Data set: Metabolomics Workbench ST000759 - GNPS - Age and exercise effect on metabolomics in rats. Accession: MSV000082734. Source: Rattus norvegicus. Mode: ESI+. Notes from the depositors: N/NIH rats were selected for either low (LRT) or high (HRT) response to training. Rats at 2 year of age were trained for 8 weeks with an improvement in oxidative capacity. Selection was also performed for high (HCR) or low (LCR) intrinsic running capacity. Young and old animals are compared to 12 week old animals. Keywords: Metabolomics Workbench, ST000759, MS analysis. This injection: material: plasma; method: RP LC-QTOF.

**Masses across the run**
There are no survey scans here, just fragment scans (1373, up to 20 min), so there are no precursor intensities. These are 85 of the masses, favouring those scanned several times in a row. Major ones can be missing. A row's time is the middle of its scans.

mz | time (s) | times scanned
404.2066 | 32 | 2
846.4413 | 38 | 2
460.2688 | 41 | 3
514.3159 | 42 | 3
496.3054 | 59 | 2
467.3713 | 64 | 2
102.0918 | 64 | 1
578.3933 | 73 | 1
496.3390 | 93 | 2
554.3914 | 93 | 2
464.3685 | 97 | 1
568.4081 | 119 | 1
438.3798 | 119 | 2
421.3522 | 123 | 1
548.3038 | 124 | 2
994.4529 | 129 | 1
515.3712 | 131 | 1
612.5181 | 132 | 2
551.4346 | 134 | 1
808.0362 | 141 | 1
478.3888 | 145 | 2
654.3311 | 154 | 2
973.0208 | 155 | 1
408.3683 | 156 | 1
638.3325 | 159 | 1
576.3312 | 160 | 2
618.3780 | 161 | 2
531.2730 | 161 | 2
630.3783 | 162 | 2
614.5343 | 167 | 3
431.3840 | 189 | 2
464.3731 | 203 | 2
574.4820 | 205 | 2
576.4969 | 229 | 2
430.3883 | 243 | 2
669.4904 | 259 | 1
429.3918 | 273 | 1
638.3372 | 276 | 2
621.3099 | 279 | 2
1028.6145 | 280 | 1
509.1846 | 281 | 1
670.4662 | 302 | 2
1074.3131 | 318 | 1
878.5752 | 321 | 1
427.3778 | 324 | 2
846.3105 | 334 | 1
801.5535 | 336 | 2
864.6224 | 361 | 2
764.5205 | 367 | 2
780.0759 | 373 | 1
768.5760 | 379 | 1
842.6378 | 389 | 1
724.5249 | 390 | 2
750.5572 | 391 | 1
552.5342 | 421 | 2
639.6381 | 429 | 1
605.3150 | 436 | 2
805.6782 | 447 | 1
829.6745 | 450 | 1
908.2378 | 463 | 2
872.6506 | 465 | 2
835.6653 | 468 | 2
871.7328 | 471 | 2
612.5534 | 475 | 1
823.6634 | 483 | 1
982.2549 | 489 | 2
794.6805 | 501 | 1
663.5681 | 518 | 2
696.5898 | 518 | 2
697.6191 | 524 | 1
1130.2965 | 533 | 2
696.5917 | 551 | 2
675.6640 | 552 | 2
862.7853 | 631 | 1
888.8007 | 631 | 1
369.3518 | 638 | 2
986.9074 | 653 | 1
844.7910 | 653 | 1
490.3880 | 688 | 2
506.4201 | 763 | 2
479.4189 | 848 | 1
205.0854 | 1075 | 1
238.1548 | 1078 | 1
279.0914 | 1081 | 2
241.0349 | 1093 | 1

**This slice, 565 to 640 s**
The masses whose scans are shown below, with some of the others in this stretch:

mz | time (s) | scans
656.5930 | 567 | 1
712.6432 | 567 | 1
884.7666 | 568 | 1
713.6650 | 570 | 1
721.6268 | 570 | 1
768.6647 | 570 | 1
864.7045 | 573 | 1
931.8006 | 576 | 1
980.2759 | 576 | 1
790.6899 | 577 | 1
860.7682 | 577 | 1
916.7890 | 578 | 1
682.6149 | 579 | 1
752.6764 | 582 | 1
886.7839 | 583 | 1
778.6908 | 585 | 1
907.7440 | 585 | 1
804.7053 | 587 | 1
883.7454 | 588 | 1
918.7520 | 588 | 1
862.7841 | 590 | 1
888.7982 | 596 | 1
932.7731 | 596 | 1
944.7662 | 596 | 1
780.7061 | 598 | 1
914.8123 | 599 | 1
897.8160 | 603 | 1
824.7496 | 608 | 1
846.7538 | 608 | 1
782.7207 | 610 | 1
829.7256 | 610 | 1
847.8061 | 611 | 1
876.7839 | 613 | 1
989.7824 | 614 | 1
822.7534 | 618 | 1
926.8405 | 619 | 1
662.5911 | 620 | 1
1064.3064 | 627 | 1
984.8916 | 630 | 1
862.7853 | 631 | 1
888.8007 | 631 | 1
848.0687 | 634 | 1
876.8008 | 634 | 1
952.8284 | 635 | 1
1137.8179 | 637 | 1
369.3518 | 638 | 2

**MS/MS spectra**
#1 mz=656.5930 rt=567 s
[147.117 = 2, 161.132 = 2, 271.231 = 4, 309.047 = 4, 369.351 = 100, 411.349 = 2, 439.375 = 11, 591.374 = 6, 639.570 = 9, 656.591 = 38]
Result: Ion C43H78NO3+, likely [M+NH4]+ of C43H74O3; structure open.
Peak formulas, by exact mass: 656.591: C43H78NO3+ (precursor); 639.570: C43H75O3+ (loss of NH3); 369.351: C27H45+

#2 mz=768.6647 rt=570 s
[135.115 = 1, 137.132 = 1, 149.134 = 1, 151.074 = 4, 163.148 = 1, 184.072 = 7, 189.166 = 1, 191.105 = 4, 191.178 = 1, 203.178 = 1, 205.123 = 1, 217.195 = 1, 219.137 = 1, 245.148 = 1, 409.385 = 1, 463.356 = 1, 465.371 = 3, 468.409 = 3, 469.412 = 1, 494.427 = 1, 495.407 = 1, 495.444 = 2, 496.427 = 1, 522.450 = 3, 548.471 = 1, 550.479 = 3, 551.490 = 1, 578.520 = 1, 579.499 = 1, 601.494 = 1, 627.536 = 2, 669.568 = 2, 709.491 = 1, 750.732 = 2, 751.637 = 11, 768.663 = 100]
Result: Mass differences fit NH3 to 751.637. Fragments with one fitting formula: 163.148 C12H19+.

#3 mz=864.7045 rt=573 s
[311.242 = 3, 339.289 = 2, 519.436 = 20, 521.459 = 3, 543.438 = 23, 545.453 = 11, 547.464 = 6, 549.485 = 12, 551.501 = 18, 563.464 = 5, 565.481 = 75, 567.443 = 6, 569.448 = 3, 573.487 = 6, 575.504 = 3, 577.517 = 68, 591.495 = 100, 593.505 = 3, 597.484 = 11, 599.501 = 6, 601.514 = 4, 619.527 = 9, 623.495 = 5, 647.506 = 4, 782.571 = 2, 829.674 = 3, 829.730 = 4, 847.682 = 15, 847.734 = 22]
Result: Tentative composition C55H94NO6+.
Peak formulas, by exact mass: 847.682: C55H91O6+ (loss of NH3); 647.506: C43H67O4+; 619.527: C39H71O5+; 599.501: C39H67O4+; 597.484: C39H65O4+; 591.495: C37H67O5+; 577.517: C37H69O4+; 573.487: C37H65O4+; 567.443: C37H59O4+; 565.481: C35H65O5+; 563.464: C35H63O5+; 551.501: C35H67O4+; 549.485: C35H65O4+; 543.438: C35H59O4+

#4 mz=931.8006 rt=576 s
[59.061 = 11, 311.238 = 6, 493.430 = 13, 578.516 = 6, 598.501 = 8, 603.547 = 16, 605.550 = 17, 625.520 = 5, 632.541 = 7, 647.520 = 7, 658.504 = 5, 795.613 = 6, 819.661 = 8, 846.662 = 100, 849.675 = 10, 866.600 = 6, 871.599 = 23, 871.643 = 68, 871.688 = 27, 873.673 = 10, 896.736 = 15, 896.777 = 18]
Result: Tentative composition C57H107N2O7+. Another ion of the same compound would help confirm this.

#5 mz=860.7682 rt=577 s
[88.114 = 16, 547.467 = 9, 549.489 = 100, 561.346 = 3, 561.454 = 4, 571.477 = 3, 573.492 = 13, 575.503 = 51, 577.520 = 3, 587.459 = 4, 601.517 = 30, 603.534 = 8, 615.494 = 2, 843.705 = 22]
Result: The ion is C54H102NO6+. Likely class: Glycerolipids.
Peak formulas, by exact mass: 603.534: C39H71O4+; 601.517: C39H69O4+; 575.503: C37H67O4+; 549.489: C35H65O4+

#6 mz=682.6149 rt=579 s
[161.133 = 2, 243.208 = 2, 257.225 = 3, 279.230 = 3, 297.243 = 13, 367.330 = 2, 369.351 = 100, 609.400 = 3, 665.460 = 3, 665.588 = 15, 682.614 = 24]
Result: [M+NH4]+ of CE 18:2;O, C45H76O3.
Peak formulas, by exact mass: 682.614: C45H80NO3+ (precursor); 665.588: C45H77O3+ (loss of NH3); 369.351: C27H45+; 297.243: C18H33O3+

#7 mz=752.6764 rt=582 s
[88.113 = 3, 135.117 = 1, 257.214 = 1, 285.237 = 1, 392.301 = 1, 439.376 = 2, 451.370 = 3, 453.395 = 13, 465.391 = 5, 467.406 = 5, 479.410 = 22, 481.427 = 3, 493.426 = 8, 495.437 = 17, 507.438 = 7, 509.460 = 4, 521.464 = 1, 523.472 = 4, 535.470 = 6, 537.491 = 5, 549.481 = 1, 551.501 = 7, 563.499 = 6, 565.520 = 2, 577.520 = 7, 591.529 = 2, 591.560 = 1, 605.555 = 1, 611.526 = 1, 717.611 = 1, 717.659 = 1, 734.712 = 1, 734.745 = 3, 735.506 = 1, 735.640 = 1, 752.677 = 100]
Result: The ion is C46H90NO6+. Likely class: Glycerolipids.
Peak formulas, by exact mass: 752.677: C46H90NO6+ (precursor); 611.526: C37H71O6+ (loss of C9H19N); 577.520: C37H69O4+ (loss of C9H21NO2); 565.520: C36H69O4+ (loss of C10H21NO2); 551.501: C35H67O4+; 537.491: C34H65O4+; 535.470: C34H63O4+; 523.472: C33H63O4+; 507.438: C32H59O4+; 493.426: C31H57O4+; 481.427: C30H57O4+; 479.410: C30H55O4+; 465.391: C29H53O4+; 453.395: C28H53O4+; 439.376: C27H51O4+

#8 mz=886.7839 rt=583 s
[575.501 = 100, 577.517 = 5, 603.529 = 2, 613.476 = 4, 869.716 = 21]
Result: Ion C56H104NO6+, likely [M+NH4]+ of C56H100O6; structure open. Likely class: Glycerolipids.
Peak formulas, by exact mass: 577.517: C37H69O4+; 575.501: C37H67O4+

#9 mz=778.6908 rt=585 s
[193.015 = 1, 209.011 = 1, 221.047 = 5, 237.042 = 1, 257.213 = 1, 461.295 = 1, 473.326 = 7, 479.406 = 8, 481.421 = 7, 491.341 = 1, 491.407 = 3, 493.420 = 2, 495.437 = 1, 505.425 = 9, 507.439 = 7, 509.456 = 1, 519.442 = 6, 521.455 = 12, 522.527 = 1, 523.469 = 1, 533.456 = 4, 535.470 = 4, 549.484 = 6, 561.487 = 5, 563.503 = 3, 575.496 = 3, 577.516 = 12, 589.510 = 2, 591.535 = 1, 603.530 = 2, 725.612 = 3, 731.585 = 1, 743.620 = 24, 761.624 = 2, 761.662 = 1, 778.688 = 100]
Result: Lipid: TG 45:2 (C48H88O6, [M+NH4]+).
Peak formulas, by exact mass: 778.688: C48H92NO6+ (precursor); 591.535: C38H71O4+ (loss of C10H21NO2); 577.516: C37H69O4+; 563.503: C36H67O4+; 561.487: C36H65O4+; 535.470: C34H63O4+; 533.456: C34H61O4+; 522.527: C34H68NO2+; 521.455: C33H61O4+; 519.442: C33H59O4+; 509.456: C32H61O4+; 507.439: C32H59O4+; 505.425: C32H57O4+; 491.407: C31H55O4+

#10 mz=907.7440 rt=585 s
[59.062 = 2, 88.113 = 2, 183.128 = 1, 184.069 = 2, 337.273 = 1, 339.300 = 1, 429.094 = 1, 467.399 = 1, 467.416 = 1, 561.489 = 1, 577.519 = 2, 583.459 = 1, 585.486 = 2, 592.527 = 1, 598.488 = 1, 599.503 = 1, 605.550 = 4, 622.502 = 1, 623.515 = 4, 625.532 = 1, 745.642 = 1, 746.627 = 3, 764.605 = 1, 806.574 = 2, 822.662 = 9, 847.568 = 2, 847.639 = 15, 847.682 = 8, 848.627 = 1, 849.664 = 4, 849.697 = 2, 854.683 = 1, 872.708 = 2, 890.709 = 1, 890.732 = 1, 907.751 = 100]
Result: Mass differences fit H2O + NH3 to 872.708. Fragments with one fitting formula: 88.113 C5H14N+.

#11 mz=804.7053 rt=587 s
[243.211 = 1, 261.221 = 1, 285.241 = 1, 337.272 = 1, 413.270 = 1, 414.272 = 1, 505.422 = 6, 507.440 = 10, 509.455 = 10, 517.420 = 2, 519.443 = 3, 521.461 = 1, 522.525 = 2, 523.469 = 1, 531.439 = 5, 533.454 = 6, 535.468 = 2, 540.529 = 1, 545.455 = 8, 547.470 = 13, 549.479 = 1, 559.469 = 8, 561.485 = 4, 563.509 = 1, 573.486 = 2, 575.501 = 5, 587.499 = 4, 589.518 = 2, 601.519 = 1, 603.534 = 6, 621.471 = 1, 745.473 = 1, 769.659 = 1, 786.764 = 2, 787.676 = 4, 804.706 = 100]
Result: Lipid: TG 47:3 (C50H90O6, [M+NH4]+).
Peak formulas, by exact mass: 804.706: C50H94NO6+ (precursor); 603.534: C39H71O4+; 601.519: C39H69O4+; 589.518: C38H69O4+; 575.501: C37H67O4+; 573.486: C37H65O4+; 561.485: C36H65O4+; 559.469: C36H63O4+; 547.470: C35H63O4+; 545.455: C35H61O4+; 533.454: C34H61O4+; 531.439: C34H59O4+; 523.469: C33H63O4+; 522.525: C34H68NO2+; 519.443: C33H59O4+; 509.455: C32H61O4+; 507.440: C32H59O4+; 505.422: C32H57O4+; 413.270: C26H37O4+; 337.272: C21H37O3+; 285.241: C17H33O3+; 261.221: C18H29O+

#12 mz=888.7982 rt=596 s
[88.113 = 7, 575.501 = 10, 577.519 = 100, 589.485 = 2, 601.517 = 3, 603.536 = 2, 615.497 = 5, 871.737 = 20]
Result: Ion C56H106NO6+, likely [M+NH4]+ of C56H102O6; structure open.
Peak formulas, by exact mass: 577.519: C37H69O4+; 575.501: C37H67O4+

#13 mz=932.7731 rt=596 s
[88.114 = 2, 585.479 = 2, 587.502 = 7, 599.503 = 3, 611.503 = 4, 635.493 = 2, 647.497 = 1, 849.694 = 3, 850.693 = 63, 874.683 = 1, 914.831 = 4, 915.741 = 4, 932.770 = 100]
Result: Tentative composition C60H102NO6+. This scan alone may not settle the call.
Peak formulas, by exact mass: 932.770: C60H102NO6+ (precursor); 915.741: C60H99O6+ (loss of NH3); 850.693: C54H92NO6+ (loss of C6H10); 849.694: C55H93O6+ (loss of C5H9N); 611.503: C40H67O4+; 599.503: C39H67O4+; 587.502: C38H67O4+

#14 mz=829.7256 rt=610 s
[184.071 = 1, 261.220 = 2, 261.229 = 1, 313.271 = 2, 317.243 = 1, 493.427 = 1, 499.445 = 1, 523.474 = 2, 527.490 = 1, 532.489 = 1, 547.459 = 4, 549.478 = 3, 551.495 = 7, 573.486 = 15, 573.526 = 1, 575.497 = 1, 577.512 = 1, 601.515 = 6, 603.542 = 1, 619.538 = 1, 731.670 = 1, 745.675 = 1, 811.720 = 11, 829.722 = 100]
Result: Tentative composition C53H97O6+. Another ion of the same compound would help confirm this.
Peak formulas, by exact mass: 829.722: C53H97O6+ (precursor); 811.720: C53H95O5+ (loss of H2O); 731.670: C51H87O2+; 573.526: C38H69O3+; 573.486: C37H65O4+; 523.474: C33H63O4+; 261.220: C18H29O+

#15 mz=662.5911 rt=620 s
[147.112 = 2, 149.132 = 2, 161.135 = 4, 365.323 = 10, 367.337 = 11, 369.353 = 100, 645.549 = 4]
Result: Probably CE 18:4, C45H72O2, as [M+NH4]+.
Peak formulas, by exact mass: 369.353: C27H45+; 367.337: C27H43+

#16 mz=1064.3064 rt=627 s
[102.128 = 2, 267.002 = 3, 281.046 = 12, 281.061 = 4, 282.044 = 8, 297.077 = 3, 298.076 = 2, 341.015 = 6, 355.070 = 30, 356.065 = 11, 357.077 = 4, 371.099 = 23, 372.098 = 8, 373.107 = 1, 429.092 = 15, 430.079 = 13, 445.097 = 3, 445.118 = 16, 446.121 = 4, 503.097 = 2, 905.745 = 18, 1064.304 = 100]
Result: Likely siloxane background ion.

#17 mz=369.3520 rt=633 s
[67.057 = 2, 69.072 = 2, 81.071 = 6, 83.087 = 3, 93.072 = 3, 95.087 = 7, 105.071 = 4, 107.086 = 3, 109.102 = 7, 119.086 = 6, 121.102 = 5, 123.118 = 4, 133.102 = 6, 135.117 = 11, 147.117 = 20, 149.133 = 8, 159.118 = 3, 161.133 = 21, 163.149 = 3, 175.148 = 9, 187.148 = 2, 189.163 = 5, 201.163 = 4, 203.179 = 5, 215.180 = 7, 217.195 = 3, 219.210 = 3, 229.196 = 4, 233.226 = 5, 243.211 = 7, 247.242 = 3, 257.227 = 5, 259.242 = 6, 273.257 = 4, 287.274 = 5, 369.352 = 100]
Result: The ion is C27H45+. Likely class: Steroids and steroid derivatives.
Peak formulas, by exact mass: 369.352: C27H45+ (precursor); 287.274: C21H35+ (loss of C6H10); 273.257: C20H33+ (loss of C7H12); 259.242: C19H31+ (loss of C8H14); 257.227: C19H29+ (loss of C8H16); 247.242: C18H31+ (loss of C9H14); 243.211: C18H27+ (loss of C9H18); 233.226: C17H29+ (loss of C10H16); 229.196: C17H25+ (loss of C10H20); 219.210: C16H27+ (loss of C11H18); 217.195: C16H25+ (loss of C11H20); 215.180: C16H23+ (loss of C11H22); 203.179: C15H23+ (loss of C12H22); 201.163: C15H21+ (loss of C12H24); 189.163: C14H21+ (loss of C13H24); 187.148: C14H19+ (loss of C13H26); 175.148: C13H19+ (loss of C14H26); 163.149: C12H19+; 161.133: C12H17+; 159.118: C12H15+; 149.133: C11H17+; 147.117: C11H15+; 135.117: C10H15+; 133.102: C10H13+; 123.118: C9H15+; 121.102: C9H13+; 119.086: C9H11+; 107.086: C8H11+; 105.071: C8H9+

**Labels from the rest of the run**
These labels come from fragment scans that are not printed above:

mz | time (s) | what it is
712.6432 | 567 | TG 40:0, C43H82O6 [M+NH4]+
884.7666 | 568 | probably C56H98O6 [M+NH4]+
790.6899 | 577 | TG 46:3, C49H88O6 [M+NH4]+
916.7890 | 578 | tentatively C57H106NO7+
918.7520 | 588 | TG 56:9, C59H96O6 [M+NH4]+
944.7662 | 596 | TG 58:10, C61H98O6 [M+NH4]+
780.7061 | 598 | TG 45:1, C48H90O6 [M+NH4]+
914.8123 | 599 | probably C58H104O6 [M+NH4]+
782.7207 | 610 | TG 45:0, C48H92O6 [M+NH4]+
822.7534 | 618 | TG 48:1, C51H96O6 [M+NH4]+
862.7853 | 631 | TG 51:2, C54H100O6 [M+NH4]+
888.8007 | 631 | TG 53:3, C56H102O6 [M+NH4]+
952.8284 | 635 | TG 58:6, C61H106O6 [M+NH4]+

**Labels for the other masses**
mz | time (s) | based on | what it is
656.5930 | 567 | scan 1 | probably C43H74O3 [M+NH4]+
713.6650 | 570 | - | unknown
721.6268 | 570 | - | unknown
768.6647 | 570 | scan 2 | unknown
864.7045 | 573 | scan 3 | tentatively C55H94NO6+
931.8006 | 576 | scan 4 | tentatively C57H107N2O7+
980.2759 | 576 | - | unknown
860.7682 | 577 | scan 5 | C54H102NO6+
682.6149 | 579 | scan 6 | CE 18:2;O, C45H76O3 [M+NH4]+
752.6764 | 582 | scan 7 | C46H90NO6+
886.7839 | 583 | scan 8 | probably C56H100O6 [M+NH4]+
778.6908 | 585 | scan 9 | TG 45:2, C48H88O6 [M+NH4]+
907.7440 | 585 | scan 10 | unknown
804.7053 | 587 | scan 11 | TG 47:3, C50H90O6 [M+NH4]+
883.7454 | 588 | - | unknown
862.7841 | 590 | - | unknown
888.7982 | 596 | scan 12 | probably C56H102O6 [M+NH4]+
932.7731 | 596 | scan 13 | tentatively C60H102NO6+
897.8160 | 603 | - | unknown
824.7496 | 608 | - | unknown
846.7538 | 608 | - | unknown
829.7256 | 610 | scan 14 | tentatively C53H97O6+
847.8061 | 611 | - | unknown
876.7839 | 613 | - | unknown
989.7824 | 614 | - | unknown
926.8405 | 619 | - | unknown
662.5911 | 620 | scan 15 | likely CE 18:4, C45H72O2 [M+NH4]+
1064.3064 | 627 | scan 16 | probably a siloxane background ion
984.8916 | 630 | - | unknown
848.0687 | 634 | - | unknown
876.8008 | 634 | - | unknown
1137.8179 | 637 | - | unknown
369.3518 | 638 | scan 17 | C27H45+